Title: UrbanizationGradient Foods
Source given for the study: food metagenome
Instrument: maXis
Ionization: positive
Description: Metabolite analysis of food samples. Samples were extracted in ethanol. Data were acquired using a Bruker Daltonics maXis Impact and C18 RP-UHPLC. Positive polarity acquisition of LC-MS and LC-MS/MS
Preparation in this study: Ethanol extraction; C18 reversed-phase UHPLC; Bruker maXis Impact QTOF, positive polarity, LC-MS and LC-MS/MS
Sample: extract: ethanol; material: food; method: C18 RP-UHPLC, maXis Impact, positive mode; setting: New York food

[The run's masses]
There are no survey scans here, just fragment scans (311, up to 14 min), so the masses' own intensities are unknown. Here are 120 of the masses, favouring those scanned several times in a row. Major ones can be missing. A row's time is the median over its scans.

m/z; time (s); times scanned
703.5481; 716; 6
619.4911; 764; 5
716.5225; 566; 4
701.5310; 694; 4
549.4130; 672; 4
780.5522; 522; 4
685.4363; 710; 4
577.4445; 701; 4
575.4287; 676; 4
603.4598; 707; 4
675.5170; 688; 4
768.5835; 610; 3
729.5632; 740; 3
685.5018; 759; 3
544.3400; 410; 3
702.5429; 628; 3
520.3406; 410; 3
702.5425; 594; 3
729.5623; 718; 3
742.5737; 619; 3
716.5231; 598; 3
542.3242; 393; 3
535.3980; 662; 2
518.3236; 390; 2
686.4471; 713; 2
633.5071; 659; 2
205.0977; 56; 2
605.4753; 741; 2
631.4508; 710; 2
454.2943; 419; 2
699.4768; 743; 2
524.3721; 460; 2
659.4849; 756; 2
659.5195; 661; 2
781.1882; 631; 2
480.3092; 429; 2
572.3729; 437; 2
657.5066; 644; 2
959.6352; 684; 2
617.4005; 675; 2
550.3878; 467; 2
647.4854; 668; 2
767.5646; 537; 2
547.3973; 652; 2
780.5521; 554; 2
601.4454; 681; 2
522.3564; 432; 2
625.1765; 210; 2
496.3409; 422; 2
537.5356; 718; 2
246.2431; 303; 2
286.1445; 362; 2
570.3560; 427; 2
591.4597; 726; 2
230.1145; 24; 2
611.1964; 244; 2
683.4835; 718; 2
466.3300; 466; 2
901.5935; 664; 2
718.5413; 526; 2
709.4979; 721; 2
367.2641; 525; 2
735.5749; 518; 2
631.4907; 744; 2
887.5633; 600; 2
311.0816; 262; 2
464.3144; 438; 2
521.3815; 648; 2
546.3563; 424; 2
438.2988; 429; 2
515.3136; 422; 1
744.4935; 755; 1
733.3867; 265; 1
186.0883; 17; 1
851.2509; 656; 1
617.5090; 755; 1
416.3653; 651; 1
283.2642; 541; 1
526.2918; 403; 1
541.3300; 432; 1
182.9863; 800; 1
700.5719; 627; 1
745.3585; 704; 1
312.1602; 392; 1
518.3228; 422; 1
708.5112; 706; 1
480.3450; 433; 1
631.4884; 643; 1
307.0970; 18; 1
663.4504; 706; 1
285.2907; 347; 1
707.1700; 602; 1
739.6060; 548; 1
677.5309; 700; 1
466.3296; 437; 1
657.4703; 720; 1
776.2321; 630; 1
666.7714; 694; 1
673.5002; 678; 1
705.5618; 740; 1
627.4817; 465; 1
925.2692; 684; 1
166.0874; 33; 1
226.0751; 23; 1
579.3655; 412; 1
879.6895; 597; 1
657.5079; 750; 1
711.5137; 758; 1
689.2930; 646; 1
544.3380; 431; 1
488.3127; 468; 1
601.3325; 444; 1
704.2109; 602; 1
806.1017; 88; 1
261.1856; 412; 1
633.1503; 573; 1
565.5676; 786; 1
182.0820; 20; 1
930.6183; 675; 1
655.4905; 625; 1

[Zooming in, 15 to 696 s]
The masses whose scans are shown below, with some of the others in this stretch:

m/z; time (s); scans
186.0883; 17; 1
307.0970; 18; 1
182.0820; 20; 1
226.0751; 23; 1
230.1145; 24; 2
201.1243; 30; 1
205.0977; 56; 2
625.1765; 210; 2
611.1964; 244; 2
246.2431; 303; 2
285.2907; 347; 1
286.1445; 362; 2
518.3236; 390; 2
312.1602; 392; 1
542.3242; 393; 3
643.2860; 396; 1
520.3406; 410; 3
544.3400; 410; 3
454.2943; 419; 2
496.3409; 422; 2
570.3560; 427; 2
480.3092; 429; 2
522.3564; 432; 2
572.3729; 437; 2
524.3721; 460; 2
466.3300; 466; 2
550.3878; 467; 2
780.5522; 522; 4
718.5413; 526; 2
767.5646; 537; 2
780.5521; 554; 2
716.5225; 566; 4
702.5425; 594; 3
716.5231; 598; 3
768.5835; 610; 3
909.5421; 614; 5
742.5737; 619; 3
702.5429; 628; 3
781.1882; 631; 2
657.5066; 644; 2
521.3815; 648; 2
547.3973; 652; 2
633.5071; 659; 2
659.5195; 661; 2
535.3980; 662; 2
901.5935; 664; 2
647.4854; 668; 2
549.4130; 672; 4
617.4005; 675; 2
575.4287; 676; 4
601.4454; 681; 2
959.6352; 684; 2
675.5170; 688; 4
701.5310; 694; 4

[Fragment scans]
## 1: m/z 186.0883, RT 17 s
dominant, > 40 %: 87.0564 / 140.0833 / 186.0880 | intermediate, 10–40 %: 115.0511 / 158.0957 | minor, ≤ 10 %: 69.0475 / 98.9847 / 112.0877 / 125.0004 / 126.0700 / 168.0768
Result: Composition C7H12N3O3+; not identified further. Estimated probability 0.98.
Fragment ions:
- m/z 87.0564 C3H7N2O+ (C4H5NO2 lost)
- m/z 112.0877 C5H10N3+ (C2H2O3 lost)
- m/z 115.0511 C4H7N2O2+ (C3H5NO lost)
- m/z 140.0833 C6H10N3O+ (CH2O2 lost)
- m/z 168.0768 C7H10N3O2+ (H2O lost)
- m/z 186.0880 precursor

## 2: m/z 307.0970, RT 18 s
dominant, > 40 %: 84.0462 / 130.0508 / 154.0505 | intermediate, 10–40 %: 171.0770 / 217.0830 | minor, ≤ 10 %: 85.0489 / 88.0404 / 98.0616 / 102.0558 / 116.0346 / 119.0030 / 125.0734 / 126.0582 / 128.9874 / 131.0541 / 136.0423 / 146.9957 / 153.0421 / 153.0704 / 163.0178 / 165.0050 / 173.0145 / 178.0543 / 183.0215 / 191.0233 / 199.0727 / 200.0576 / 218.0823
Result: Composition C11H19N2O6S+; not identified further. Estimated probability 0.99. Likely class: Carboxylic acids and derivatives.
Fragment ions:
- m/z 88.0404 C3H6NO2+
- m/z 102.0558 C4H8NO2+
- m/z 130.0508 C5H8NO3+
- m/z 154.0505 C7H8NO3+
- m/z 171.0770 C7H11N2O3+
- m/z 199.0727 C8H11N2O4+
- m/z 217.0830 C8H13N2O5+ (C3H6OS lost)
Candidates for C11H18N2O6S [M+H]+, with the chance of each:
- Glutamyl-S-(C3H5)-Cysteine sulfoxide, CC=C[S+]([O-])CC(NC(=O)CCC(N)C(=O)O)C(=O)O, p=25%
- something else, p=75%

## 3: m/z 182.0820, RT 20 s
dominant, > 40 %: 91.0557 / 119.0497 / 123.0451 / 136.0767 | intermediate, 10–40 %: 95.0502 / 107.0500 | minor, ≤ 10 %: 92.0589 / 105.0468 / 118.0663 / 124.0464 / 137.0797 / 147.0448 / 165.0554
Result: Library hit: Tyrosine; C9H11NO3; [M+H]+; NC(Cc1ccc(O)cc1)C(=O)O.
Fragment ions:
- m/z 91.0557 C7H7+ benzyl/tropylium
- m/z 95.0502 C6H7O+ from *c1ccc(O)cc1
- m/z 107.0500 C7H7O+ hydroxybenzyl
- m/z 118.0663 C8H8N+ (CH2O2 + H2O lost)
- m/z 119.0497 C8H7O+ (CH5NO2 lost)
- m/z 123.0451 C7H7O2+ (C2H5NO lost)
- m/z 136.0767 C8H10NO+ tyrosine immonium
- m/z 147.0448 C9H7O2+ (H2O + NH3 lost)
- m/z 165.0554 C9H9O3+ (NH3 lost)

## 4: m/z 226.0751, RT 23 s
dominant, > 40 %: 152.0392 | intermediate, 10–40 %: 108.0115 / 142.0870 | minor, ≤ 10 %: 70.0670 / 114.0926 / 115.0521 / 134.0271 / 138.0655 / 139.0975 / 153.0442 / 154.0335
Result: C7H16NO5S+; most likely C7H15NO5S as [M+H]+. No structure assigned. Estimated probability 0.95.
Fragment ions:
- m/z 108.0115 C2H6NO2S+
- m/z 134.0271 C4H8NO2S+ (C3H8O3 lost)
- m/z 142.0870 C7H12NO2+
- m/z 152.0392 C4H10NO3S+ (C3H6O2 lost)

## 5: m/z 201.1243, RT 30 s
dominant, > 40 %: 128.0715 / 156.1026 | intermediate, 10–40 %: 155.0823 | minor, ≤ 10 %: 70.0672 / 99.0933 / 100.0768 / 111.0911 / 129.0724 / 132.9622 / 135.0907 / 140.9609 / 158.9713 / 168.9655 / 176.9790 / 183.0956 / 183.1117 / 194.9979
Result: Composition C9H17N2O3+; not identified further. Estimated probability 0.96. Likely class: Carboxylic acids and derivatives.
Fragment ions:
- m/z 99.0933 C5H11N2+
- m/z 100.0768 C5H10NO+
- m/z 128.0715 C6H10NO2+ (C3H7NO lost)
- m/z 155.0823 C7H11N2O2+ (C2H6O lost)
- m/z 156.1026 C8H14NO2+ (CH3NO lost)

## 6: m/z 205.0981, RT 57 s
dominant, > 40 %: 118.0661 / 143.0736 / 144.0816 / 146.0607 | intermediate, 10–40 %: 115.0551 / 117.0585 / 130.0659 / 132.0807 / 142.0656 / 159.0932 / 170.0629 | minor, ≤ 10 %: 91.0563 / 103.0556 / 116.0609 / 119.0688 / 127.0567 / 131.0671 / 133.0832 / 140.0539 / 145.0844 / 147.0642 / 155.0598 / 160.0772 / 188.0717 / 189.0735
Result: Tryptophan, C11H12N2O2, [M+H]+, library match (level 2). SMILES NC(Cc1c[nH]c2ccccc12)C(=O)O. Belongs to Indoles and derivatives.
Fragment ions:
- m/z 115.0551 C9H7+ (C2H6N2O2 lost)
- m/z 117.0585 C8H7N+•
- m/z 118.0661 C8H8N+ from *c1c[nH]c2ccccc12
- m/z 130.0659 C9H8N+ indolylmethyl (quinolinium)
- m/z 132.0807 C9H10N+ from *Cc1c[nH]c2ccccc12
- m/z 142.0656 C10H8N+ (CH5NO2 lost)
- m/z 143.0736 C10H9N+•
- m/z 144.0816 C10H10N+ (CH3NO2 lost)
- m/z 146.0607 C9H8NO+ (C2H5NO lost)
- m/z 159.0932 C10H11N2+ tryptophan immonium
- m/z 188.0717 C11H10NO2+ (NH3 lost)

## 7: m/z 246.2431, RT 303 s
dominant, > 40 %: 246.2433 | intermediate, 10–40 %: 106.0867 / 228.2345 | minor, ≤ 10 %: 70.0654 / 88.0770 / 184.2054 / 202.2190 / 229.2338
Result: Composition C14H32NO2+; not identified further. Estimated probability 1.00.
Fragment ions:
- m/z 228.2345 C14H30NO+ (H2O lost)
- m/z 246.2433 precursor

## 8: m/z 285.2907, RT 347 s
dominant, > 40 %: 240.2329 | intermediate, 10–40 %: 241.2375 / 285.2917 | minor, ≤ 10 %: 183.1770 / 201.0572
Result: Tentatively N-[3-(Dimethylamino)propyl]dodecanamide, CCCCCCCCCCCC(=O)NCCCN(C)C or a related isomer (C17H36N2O, [M+H]+). Estimated probability 0.53.
Fragment ions:
- m/z 240.2329 C15H30NO+ (C2H7N lost)
- m/z 285.2917 precursor
Candidates for C17H36N2O [M+H]+, with the chance of each:
- N-[3-(Dimethylamino)propyl]dodecanamide, CCCCCCCCCCCC(=O)NCCCN(C)C, p=46%
- N-[2-(dimethylamino)ethyl]tridecanamide, CCCCCCCCCCCCC(=O)NCCN(C)C, p=11%
- N-[3-(ethylamino)propyl]dodecanamide, CCCCCCCCCCCC(=O)NCCCNCC, p=9%
- something else, p=34%

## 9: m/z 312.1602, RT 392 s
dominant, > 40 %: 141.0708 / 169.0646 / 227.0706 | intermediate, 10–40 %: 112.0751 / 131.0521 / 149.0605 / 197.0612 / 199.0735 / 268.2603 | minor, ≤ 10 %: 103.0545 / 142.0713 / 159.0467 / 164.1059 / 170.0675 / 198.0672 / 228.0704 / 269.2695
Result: Low-mass fragments fit 141.0708 C11H9+, 103.0545 C8H7+.

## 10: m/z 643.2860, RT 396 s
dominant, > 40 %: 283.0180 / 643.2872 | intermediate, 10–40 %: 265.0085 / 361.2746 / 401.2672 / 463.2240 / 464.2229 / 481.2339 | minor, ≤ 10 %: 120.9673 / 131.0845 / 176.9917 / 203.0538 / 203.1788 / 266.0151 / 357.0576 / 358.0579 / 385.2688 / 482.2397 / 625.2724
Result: Tentatively the lipid LPI 20:4 (C29H49O12P, [M+Na]+). Estimated probability 0.56.
Fragment ions:
- m/z 203.0538 C6H12NaO6+
- m/z 357.0576 C9H19NaO11P+
- m/z 463.2240 C23H37NaO6P+
- m/z 481.2339 C23H39NaO7P+
- m/z 643.2872 precursor

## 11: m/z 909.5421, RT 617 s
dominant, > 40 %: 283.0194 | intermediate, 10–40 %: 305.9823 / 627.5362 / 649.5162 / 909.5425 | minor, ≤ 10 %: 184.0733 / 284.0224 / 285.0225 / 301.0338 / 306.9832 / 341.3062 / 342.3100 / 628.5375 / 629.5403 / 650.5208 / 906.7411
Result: Tentatively the lipid PI 38:4 (C47H83O13P, [M+Na]+). Estimated probability 0.57.
Fragment ions:
- m/z 283.0194 C6H13NaO9P+
- m/z 341.3062 C21H41O3+
- m/z 909.5425 precursor

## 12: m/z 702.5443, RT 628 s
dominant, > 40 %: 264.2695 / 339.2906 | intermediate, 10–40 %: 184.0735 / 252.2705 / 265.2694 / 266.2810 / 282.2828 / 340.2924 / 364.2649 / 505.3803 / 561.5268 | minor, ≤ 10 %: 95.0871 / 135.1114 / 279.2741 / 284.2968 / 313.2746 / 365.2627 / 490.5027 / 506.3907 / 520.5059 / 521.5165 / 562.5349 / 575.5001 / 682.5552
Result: Tentative composition C39H77NO7P+. Estimated probability 0.79. Likely class: Glycerophospholipids.
Fragment ions:
- m/z 95.0871 C7H11+
- m/z 184.0735 C5H15NO4P+
- m/z 252.2705 C17H34N+
- m/z 264.2695 C18H34N+
- m/z 284.2968 C18H38NO+
- m/z 313.2746 C19H37O3+
- m/z 339.2906 C21H39O3+
- m/z 490.5027 C33H64NO+
- m/z 561.5268 C37H69O3+
- m/z 562.5349 C33H73NO3P+

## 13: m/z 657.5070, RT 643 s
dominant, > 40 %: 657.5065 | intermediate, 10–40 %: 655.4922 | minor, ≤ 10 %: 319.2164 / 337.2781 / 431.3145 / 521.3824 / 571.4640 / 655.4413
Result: Composition C39H70NaO6+; not identified further. This scan alone may not settle the call.

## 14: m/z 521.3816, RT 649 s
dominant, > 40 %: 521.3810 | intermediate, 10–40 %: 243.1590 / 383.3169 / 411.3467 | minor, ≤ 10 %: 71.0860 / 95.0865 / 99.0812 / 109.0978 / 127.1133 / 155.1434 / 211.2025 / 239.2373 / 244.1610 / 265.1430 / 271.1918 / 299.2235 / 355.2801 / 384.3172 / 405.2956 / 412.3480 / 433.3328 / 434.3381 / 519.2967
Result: Low-mass fragments fit 99.0812 C6H11O+, 95.0865 C7H11+, 71.0860 C5H11+.

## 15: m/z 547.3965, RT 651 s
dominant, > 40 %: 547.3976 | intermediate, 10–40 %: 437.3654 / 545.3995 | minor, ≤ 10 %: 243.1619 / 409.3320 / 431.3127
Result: Composition C31H56NaO6+; not identified further. This scan alone may not settle the call.

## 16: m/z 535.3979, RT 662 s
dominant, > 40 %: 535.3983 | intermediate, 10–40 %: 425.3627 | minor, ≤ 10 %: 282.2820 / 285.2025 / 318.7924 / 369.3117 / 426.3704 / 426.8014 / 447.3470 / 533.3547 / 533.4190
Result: Composition C30H56NaO6+; not identified further. This scan alone may not settle the call.

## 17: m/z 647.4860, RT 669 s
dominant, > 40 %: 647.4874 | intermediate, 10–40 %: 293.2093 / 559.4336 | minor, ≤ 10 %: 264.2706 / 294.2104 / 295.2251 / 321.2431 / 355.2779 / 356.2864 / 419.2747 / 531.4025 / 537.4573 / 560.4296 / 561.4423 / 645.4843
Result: Tentative composition C37H68NaO7+. This scan alone may not settle the call.

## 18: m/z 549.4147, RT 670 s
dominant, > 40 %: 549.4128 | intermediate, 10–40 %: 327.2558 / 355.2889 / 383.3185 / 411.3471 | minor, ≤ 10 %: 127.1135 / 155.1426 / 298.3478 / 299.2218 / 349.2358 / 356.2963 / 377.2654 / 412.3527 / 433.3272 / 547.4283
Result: Tentative composition C31H58NaO6+. This scan alone may not settle the call.

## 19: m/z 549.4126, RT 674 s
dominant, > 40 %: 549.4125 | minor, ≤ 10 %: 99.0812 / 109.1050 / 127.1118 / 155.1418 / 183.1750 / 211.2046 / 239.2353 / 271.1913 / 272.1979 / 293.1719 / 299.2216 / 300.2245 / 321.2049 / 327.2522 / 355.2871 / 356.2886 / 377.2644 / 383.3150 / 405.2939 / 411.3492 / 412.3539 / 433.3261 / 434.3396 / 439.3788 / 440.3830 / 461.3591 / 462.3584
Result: Tentative composition C31H58NaO6+.
Fragment ions:
- m/z 99.0812 C6H11O+
- m/z 127.1118 C8H15O+
- m/z 183.1750 C12H23O+
- m/z 271.1913 C15H27O4+
- m/z 299.2216 C15H32NaO4+
- m/z 321.2049 C17H30NaO4+
- m/z 327.2522 C17H36NaO4+
- m/z 355.2871 C21H39O4+
- m/z 383.3150 C21H44NaO4+
- m/z 411.3492 C25H47O4+
- m/z 549.4125 precursor

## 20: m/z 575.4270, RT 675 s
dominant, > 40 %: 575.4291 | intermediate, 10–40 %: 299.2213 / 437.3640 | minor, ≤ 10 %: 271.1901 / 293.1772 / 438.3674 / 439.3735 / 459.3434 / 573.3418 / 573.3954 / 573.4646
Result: C33H60NaO6+; most likely C33H60O6 as [M+Na]+. No structure assigned. This scan alone may not settle the call. Estimated probability 0.88.
Fragment ions:
- m/z 271.1901 C13H28NaO4+
- m/z 293.1772 C17H25O4+
- m/z 299.2213 C15H32NaO4+
- m/z 575.4291 precursor

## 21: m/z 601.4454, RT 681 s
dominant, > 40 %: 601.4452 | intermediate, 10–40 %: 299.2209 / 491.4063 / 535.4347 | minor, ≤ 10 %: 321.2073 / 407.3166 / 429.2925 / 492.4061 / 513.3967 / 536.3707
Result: Tentative composition C35H62NaO6+.
Fragment ions:
- m/z 299.2209 C15H32NaO4+
- m/z 321.2073 C19H29O4+
- m/z 535.4347 C31H60NaO5+ (C4H2O lost)
- m/z 601.4452 precursor

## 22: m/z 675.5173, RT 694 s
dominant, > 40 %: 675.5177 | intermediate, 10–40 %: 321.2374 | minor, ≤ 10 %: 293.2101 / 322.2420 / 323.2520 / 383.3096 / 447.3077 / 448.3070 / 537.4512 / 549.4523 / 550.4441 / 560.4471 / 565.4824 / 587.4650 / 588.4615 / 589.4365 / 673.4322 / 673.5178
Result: Tentative composition C39H72NaO7+. This scan alone may not settle the call.

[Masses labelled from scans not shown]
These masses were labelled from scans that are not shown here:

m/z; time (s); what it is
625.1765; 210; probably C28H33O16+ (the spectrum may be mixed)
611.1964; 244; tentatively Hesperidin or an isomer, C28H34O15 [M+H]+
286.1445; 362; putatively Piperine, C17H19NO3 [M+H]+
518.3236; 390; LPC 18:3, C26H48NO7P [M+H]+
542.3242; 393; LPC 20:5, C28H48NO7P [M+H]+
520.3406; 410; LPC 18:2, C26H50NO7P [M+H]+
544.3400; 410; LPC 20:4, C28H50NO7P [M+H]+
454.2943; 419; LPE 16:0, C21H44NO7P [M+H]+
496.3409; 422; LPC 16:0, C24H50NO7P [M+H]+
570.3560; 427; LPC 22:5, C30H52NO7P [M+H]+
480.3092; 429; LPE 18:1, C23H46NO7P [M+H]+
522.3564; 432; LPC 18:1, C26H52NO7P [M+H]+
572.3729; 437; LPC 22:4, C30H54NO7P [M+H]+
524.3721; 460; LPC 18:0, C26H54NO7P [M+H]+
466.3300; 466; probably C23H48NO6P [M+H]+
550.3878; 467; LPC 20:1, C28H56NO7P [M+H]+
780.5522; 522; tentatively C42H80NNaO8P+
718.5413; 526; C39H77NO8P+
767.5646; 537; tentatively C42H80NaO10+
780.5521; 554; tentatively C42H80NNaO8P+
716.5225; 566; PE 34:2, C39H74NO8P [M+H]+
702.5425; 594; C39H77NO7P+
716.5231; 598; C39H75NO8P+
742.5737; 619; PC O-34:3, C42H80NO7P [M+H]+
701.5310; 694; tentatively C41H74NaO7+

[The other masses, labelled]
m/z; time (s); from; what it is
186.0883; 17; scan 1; C7H12N3O3+
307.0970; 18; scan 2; C11H19N2O6S+
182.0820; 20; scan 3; putatively Tyrosine, C9H11NO3 [M+H]+
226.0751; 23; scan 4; probably C7H15NO5S [M+H]+
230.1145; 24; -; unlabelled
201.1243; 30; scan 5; C9H17N2O3+
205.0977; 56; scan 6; putatively Tryptophan, C11H12N2O2 [M+H]+
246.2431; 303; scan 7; C14H32NO2+
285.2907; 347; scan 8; tentatively N-[3-(Dimethylamino)propyl]dodecanamide or an isomer, C17H36N2O [M+H]+, usually a lab contaminant
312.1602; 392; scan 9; unlabelled
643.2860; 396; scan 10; tentatively LPI 20:4, C29H49O12P [M+Na]+
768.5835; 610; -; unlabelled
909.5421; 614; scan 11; tentatively PI 38:4, C47H83O13P [M+Na]+
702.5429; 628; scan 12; tentatively C39H77NO7P+
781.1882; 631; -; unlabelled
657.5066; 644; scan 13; probably C39H70NaO6+
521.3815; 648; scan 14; unlabelled
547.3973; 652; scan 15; probably C31H56NaO6+
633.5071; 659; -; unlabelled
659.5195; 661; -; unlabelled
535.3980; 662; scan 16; probably C30H56NaO6+
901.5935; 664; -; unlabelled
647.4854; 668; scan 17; tentatively C37H68NaO7+
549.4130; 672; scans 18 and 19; tentatively C31H58NaO6+
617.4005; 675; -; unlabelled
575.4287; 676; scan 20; probably C33H60O6 [M+Na]+
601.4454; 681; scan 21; tentatively C35H62NaO6+
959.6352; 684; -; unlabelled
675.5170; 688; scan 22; tentatively C39H72NaO7+